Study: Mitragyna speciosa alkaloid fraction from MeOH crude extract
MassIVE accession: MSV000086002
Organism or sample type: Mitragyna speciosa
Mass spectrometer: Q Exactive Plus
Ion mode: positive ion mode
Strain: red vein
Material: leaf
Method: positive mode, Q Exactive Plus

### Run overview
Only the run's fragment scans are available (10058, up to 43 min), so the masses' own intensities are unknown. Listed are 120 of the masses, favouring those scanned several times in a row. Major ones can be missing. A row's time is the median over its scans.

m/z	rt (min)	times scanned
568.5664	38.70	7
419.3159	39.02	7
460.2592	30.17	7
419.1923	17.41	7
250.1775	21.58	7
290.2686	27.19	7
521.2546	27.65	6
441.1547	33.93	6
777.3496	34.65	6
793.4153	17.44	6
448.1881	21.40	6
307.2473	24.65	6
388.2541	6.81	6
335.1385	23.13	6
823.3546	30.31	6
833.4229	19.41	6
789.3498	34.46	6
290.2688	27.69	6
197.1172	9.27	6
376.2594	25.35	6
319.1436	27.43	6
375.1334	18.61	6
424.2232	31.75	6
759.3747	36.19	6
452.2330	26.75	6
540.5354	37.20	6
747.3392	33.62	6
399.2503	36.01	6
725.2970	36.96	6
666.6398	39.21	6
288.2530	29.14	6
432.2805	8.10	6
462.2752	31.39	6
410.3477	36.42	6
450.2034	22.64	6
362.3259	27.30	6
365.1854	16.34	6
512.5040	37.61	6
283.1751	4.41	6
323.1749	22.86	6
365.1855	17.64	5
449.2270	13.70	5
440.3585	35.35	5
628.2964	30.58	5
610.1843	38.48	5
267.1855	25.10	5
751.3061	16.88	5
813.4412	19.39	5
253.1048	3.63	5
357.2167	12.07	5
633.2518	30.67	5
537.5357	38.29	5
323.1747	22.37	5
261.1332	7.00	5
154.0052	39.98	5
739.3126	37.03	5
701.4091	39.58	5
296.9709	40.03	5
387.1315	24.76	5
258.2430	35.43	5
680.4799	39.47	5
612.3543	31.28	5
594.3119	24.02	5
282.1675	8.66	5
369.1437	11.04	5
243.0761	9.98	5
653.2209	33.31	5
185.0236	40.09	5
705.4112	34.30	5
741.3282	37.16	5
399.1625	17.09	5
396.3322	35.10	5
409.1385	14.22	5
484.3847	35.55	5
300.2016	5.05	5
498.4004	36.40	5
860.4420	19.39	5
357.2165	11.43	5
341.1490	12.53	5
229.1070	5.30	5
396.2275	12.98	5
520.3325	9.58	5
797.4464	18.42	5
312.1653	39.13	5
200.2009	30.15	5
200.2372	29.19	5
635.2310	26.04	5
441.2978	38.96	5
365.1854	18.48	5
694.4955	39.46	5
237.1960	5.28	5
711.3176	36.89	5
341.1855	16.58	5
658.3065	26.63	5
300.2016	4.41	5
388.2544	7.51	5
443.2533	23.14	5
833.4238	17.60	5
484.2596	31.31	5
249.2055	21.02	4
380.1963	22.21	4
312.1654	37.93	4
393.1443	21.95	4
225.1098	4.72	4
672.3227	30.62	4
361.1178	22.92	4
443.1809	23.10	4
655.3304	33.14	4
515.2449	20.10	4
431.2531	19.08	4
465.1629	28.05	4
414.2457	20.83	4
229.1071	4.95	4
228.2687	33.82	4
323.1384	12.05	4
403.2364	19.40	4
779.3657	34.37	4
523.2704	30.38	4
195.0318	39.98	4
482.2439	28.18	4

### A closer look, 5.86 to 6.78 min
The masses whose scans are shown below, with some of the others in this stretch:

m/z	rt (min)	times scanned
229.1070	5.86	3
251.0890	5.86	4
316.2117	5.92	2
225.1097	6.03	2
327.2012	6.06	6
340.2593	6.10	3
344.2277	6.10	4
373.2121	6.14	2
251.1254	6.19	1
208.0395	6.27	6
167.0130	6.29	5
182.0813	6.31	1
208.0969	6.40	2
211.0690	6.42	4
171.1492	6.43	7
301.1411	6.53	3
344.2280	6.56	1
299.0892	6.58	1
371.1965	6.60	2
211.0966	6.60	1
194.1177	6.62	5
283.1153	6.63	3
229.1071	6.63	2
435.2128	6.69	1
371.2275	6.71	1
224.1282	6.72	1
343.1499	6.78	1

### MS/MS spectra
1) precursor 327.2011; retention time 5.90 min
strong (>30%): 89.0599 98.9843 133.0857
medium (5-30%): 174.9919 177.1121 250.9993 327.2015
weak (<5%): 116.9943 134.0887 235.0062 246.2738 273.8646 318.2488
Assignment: The ion is C14H31O8+. Another ion of the same compound would help confirm this. Much of the strong signal is not assigned to this ion.

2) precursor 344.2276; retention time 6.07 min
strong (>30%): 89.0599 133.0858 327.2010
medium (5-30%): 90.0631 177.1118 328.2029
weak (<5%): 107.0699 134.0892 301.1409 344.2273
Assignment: Best structure, with high confidence: heptaethylene glycol, OCCOCCOCCOCCOCCOCCOCCO (C14H30O8, [M+NH4]+). Class: Organooxygen compounds.
Annotated peaks: m/z 344.2273 C14H34NO8+ (precursor) | m/z 327.2010 C14H31O8+ loss of NH3 | m/z 177.1118 C8H17O4+ (*CCOCCOCCOCCO) | m/z 133.0858 C6H13O3+ (*CCOCCOCCO) | m/z 89.0599 C4H9O2+ (*CCOCCO)
Ranked candidates for C14H30O8 [M+NH4]+: heptaethylene glycol, OCCOCCOCCOCCOCCOCCOCCO 0.95 | other 0.05

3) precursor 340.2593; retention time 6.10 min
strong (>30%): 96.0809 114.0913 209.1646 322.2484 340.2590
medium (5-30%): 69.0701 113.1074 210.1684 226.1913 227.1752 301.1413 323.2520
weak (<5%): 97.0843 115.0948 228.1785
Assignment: Likely O=C1CCCCCNC(=O)CCCCCNC(=O)CCCCCN1 (C18H33N3O3, [M+H]+). Class: Lactams.
Annotated peaks: m/z 340.2590 C18H34N3O3+ (precursor) | m/z 322.2484 C18H32N3O2+ loss of H2O | m/z 227.1752 C12H23N2O2+ | m/z 226.1913 C12H24N3O+ | m/z 209.1646 C12H21N2O+ | m/z 114.0913 C6H12NO+ | m/z 113.1074 C6H13N2+ | m/z 96.0809 C6H10N+ | m/z 69.0701 C5H9+
Ranked candidates for C18H33N3O3 [M+H]+: O=C1CCCCCNC(=O)CCCCCNC(=O)CCCCCN1 0.74 | other 0.26

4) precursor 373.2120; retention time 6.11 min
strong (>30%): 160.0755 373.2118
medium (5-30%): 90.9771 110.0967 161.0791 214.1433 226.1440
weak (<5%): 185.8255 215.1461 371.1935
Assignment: Likely formula C21H28N2O4 ([M+H]+, ion C21H29N2O4+). Class: Corynanthean-type alkaloids.
Annotated peaks: m/z 373.2118 C21H29N2O4+ (precursor) | m/z 226.1440 C12H20NO3+ | m/z 214.1433 C11H20NO3+ | m/z 160.0755 C10H10NO+ | m/z 110.0967 C7H12N+

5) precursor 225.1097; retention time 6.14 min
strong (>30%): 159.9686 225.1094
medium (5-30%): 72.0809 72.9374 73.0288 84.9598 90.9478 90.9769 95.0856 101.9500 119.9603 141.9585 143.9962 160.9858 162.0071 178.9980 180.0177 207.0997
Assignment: Ion formula probably C10H18NaO4+. This spectrum alone may not be enough to confirm it. Much of the strong signal is not assigned to this ion.

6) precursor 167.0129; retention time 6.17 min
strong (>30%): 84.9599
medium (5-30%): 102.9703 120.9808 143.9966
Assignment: Likely inorganic or metal-containing ion.

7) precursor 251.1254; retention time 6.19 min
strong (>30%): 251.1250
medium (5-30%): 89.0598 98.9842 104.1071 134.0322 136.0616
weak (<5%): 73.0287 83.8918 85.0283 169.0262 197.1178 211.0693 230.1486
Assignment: By mass alone: 104.1071 C5H14NO+, 89.0598 C4H9O2+, 85.0283 C4H5O2+, 73.0287 C3H5O2+.

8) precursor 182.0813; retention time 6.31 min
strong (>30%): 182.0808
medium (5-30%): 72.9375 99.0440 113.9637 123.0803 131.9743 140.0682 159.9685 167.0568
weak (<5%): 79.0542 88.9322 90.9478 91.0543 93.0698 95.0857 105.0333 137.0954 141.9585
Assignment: Ion formula probably C9H12NO3+.

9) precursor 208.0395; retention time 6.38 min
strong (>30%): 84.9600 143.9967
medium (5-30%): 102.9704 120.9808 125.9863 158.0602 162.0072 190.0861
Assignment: Reads as calcium adduct ion (CaC7H10N3O2+).

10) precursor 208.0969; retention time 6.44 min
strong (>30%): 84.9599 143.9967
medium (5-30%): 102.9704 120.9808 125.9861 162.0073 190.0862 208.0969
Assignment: Reads as calcium adduct ion (CaC5H18N3O3+).

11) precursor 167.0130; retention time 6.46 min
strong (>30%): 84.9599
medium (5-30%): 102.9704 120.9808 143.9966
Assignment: Likely inorganic or metal-containing ion.

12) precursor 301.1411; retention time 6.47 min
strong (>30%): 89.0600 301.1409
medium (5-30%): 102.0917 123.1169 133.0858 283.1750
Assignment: Ion formula probably C16H22NaO4+.
Annotated peaks: m/z 301.1409 C16H22NaO4+ (precursor) | m/z 123.1169 C9H15+

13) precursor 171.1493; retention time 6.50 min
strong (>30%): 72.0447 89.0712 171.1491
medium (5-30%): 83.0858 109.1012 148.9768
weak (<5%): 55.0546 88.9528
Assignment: Tentatively 3-Cyclohexyl-1,1-dimethylurea, CN(C)C(=O)NC1CCCCC1 or a related isomer (C9H18N2O, [M+H]+).
Annotated peaks: m/z 171.1491 C9H19N2O+ (precursor) | m/z 109.1012 C8H13+ loss of CH6N2O | m/z 89.0712 C3H9N2O+ loss of C6H10 | m/z 83.0858 C6H11+ loss of C3H8N2O | m/z 72.0447 C3H6NO+ loss of C6H13N | m/z 55.0546 C4H7+
Ranked candidates for C9H18N2O [M+H]+: 3-Cyclohexyl-1,1-dimethylurea, CN(C)C(=O)NC1CCCCC1 0.40 | other 0.60

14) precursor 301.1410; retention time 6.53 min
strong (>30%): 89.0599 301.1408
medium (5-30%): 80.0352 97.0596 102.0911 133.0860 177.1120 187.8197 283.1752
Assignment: Ion formula probably C16H22NaO4+. This scan alone may not settle the call.

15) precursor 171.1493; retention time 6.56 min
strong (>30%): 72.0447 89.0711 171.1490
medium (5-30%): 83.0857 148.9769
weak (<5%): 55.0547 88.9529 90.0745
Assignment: Tentatively 3-Cyclohexyl-1,1-dimethylurea, CN(C)C(=O)NC1CCCCC1 or a related isomer (C9H18N2O, [M+H]+).
Annotated peaks: m/z 171.1490 C9H19N2O+ (precursor) | m/z 89.0711 C3H9N2O+ loss of C6H10 | m/z 83.0857 C6H11+ loss of C3H8N2O | m/z 72.0447 C3H6NO+ loss of C6H13N | m/z 55.0547 C4H7+
Ranked candidates for C9H18N2O [M+H]+: 3-Cyclohexyl-1,1-dimethylurea, CN(C)C(=O)NC1CCCCC1 0.40 | other 0.60

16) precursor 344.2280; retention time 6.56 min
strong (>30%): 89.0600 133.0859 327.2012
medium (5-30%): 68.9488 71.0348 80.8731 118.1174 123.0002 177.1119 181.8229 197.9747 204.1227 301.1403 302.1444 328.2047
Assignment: [M+NH4]+ of C14H30O8; best candidate, uncertain: heptaethylene glycol, OCCOCCOCCOCCOCCOCCOCCO. Another ion of the same compound would help confirm this.
Annotated peaks: m/z 327.2012 C14H31O8+ loss of NH3 | m/z 177.1119 C8H17O4+ | m/z 133.0859 C6H13O3+ | m/z 89.0600 C4H9O2+

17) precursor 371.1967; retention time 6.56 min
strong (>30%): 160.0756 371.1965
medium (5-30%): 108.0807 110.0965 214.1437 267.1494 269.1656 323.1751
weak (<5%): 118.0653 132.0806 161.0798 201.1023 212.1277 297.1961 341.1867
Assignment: Likely formula C21H26N2O4 ([M+H]+, ion C21H27N2O4+).
Annotated peaks: m/z 371.1965 C21H27N2O4+ (precursor) | m/z 341.1867 C20H25N2O3+ loss of CH2O | m/z 323.1751 C20H23N2O2+ loss of CH4O2 | m/z 269.1656 C17H21N2O+ | m/z 267.1494 C17H19N2O+ | m/z 214.1437 C11H20NO3+ | m/z 212.1277 C11H18NO3+ | m/z 201.1023 C12H13N2O+ | m/z 160.0756 C10H10NO+ | m/z 132.0806 C9H10N+ | m/z 110.0965 C7H12N+ | m/z 108.0807 C7H10N+

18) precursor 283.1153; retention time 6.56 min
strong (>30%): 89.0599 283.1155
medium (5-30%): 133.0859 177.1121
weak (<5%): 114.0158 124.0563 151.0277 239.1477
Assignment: Ion formula probably C12H20NaO6+. This scan alone may not settle the call.
Annotated peaks: m/z 283.1155 C12H20NaO6+ (precursor) | m/z 177.1121 C8H17O4+ | m/z 133.0859 C6H13O3+ | m/z 89.0599 C4H9O2+

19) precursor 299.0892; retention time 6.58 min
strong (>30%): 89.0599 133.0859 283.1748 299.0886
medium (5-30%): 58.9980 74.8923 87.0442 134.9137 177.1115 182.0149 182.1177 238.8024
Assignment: By mass alone: 89.0599 C4H9O2+, 87.0442 C4H7O2+.

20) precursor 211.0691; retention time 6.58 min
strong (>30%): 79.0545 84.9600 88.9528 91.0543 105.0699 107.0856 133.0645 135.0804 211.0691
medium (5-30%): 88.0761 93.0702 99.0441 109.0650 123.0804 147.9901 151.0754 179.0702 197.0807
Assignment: By mass alone: 88.0761 C4H10NO+.

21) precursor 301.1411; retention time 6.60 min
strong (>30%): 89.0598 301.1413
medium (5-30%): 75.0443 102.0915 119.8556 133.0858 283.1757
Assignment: Ion formula probably C16H22NaO4+. This scan alone may not settle the call.
Annotated peaks: m/z 301.1413 C16H22NaO4+ (precursor) | m/z 75.0443 C3H7O2+

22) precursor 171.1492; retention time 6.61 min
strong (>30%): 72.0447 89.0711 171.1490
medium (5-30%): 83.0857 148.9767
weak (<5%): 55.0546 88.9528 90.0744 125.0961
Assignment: Tentatively 3-Cyclohexyl-1,1-dimethylurea, CN(C)C(=O)NC1CCCCC1 or a related isomer (C9H18N2O, [M+H]+).
Annotated peaks: m/z 171.1490 C9H19N2O+ (precursor) | m/z 89.0711 C3H9N2O+ loss of C6H10 | m/z 83.0857 C6H11+ loss of C3H8N2O | m/z 72.0447 C3H6NO+ loss of C6H13N | m/z 55.0546 C4H7+
Ranked candidates for C9H18N2O [M+H]+: 3-Cyclohexyl-1,1-dimethylurea, CN(C)C(=O)NC1CCCCC1 0.41 | other 0.59

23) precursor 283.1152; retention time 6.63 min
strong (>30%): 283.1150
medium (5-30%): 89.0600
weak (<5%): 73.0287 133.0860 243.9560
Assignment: Ion formula probably C12H20NaO6+.
Annotated peaks: m/z 283.1150 C12H20NaO6+ (precursor) | m/z 133.0860 C6H13O3+ | m/z 89.0600 C4H9O2+ | m/z 73.0287 C3H5O2+
Ranked candidates for C12H20O6 [M+Na]+: CC1(C)OC2C(O)C3OC(C)(C)OC3C(O)C2O1 0.18 | CC1(C)OCC(C2OC3OC(C)(C)OC3C2O)O1 0.03 | other 0.79

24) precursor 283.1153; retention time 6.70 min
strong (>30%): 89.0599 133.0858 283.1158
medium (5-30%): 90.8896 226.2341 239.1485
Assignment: Ion formula probably C12H20NaO6+.
Annotated peaks: m/z 283.1158 C12H20NaO6+ (precursor) | m/z 133.0858 C6H13O3+ | m/z 89.0599 C4H9O2+

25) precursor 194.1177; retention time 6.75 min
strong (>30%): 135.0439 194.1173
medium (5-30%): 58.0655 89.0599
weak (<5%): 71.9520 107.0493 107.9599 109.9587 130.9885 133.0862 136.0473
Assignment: The ion is C11H16NO2+.
Annotated peaks: m/z 194.1173 C11H16NO2+ (precursor) | m/z 135.0439 C8H7O2+ loss of C3H9N | m/z 107.0493 C7H7O+ loss of C4H9NO | m/z 58.0655 C3H8N+
Ranked candidates for C11H16NO2 [M]+: (4-carboxyphenyl)methyl-trimethylazanium, C[N+](C)(C)Cc1ccc(C(=O)O)cc1 0.15 | other 0.85

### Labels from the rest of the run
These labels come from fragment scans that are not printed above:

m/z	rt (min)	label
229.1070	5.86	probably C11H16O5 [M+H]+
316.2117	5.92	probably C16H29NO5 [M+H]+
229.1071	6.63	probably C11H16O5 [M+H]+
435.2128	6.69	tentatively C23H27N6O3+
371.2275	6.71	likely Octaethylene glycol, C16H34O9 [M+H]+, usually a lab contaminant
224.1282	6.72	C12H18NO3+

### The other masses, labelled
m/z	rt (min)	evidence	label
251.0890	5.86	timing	probably [M+Na]+ of the molecule that gives 229.1070 (C11H16O5)
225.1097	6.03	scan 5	tentatively C10H18NaO4+ (the spectrum may be mixed)
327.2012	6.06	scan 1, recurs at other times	probably C14H31O8+ (the spectrum may be mixed) (perhaps background, or a peak's tail)
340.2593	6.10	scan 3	likely O=C1CCCCCNC(=O)CCCCCNC(=O)CCCCCN1, C18H33N3O3 [M+H]+, usually a lab contaminant
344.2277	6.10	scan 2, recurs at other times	heptaethylene glycol, C14H30O8 [M+NH4]+, usually a lab contaminant (perhaps background, or a peak's tail)
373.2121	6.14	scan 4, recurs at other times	probably C21H28N2O4 [M+H]+ (perhaps background, or a peak's tail)
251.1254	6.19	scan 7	unassigned
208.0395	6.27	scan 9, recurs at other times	probably a calcium adduct ion (perhaps background, or a peak's tail)
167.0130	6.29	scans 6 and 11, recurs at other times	probably an inorganic or metal-containing ion (perhaps background, or a peak's tail)
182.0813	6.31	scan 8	tentatively C9H12NO3+
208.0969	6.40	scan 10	probably a calcium adduct ion
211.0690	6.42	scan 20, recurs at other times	unassigned (perhaps background, or a peak's tail)
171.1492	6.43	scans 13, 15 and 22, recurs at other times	tentatively 3-Cyclohexyl-1,1-dimethylurea or an isomer, C9H18N2O [M+H]+ (perhaps background, or a peak's tail)
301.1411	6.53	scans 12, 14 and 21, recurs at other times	tentatively C16H22NaO4+ (perhaps background, or a peak's tail)
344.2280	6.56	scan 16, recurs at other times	tentatively heptaethylene glycol, C14H30O8 [M+NH4]+, usually a lab contaminant (perhaps background, or a peak's tail)
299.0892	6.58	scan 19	unassigned
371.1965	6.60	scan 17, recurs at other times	probably C21H26N2O4 [M+H]+ (perhaps background, or a peak's tail)
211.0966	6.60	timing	probably [M+H-H2O]+ of the molecule that gives 229.1071 (C11H16O5)
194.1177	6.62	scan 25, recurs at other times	C11H16NO2+ (perhaps background, or a peak's tail)
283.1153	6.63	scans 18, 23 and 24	tentatively C12H20NaO6+
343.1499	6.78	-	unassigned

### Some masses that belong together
- At 5.86 min, 2 masses probably come from one molecule, C11H16O5: 229.1070 [M+H]+ and 251.0890 [M+Na]+.
- At 6.63 min, 2 masses probably come from one molecule, C11H16O5: 229.1071 [M+H]+ and 211.0966 [M+H-H2O]+.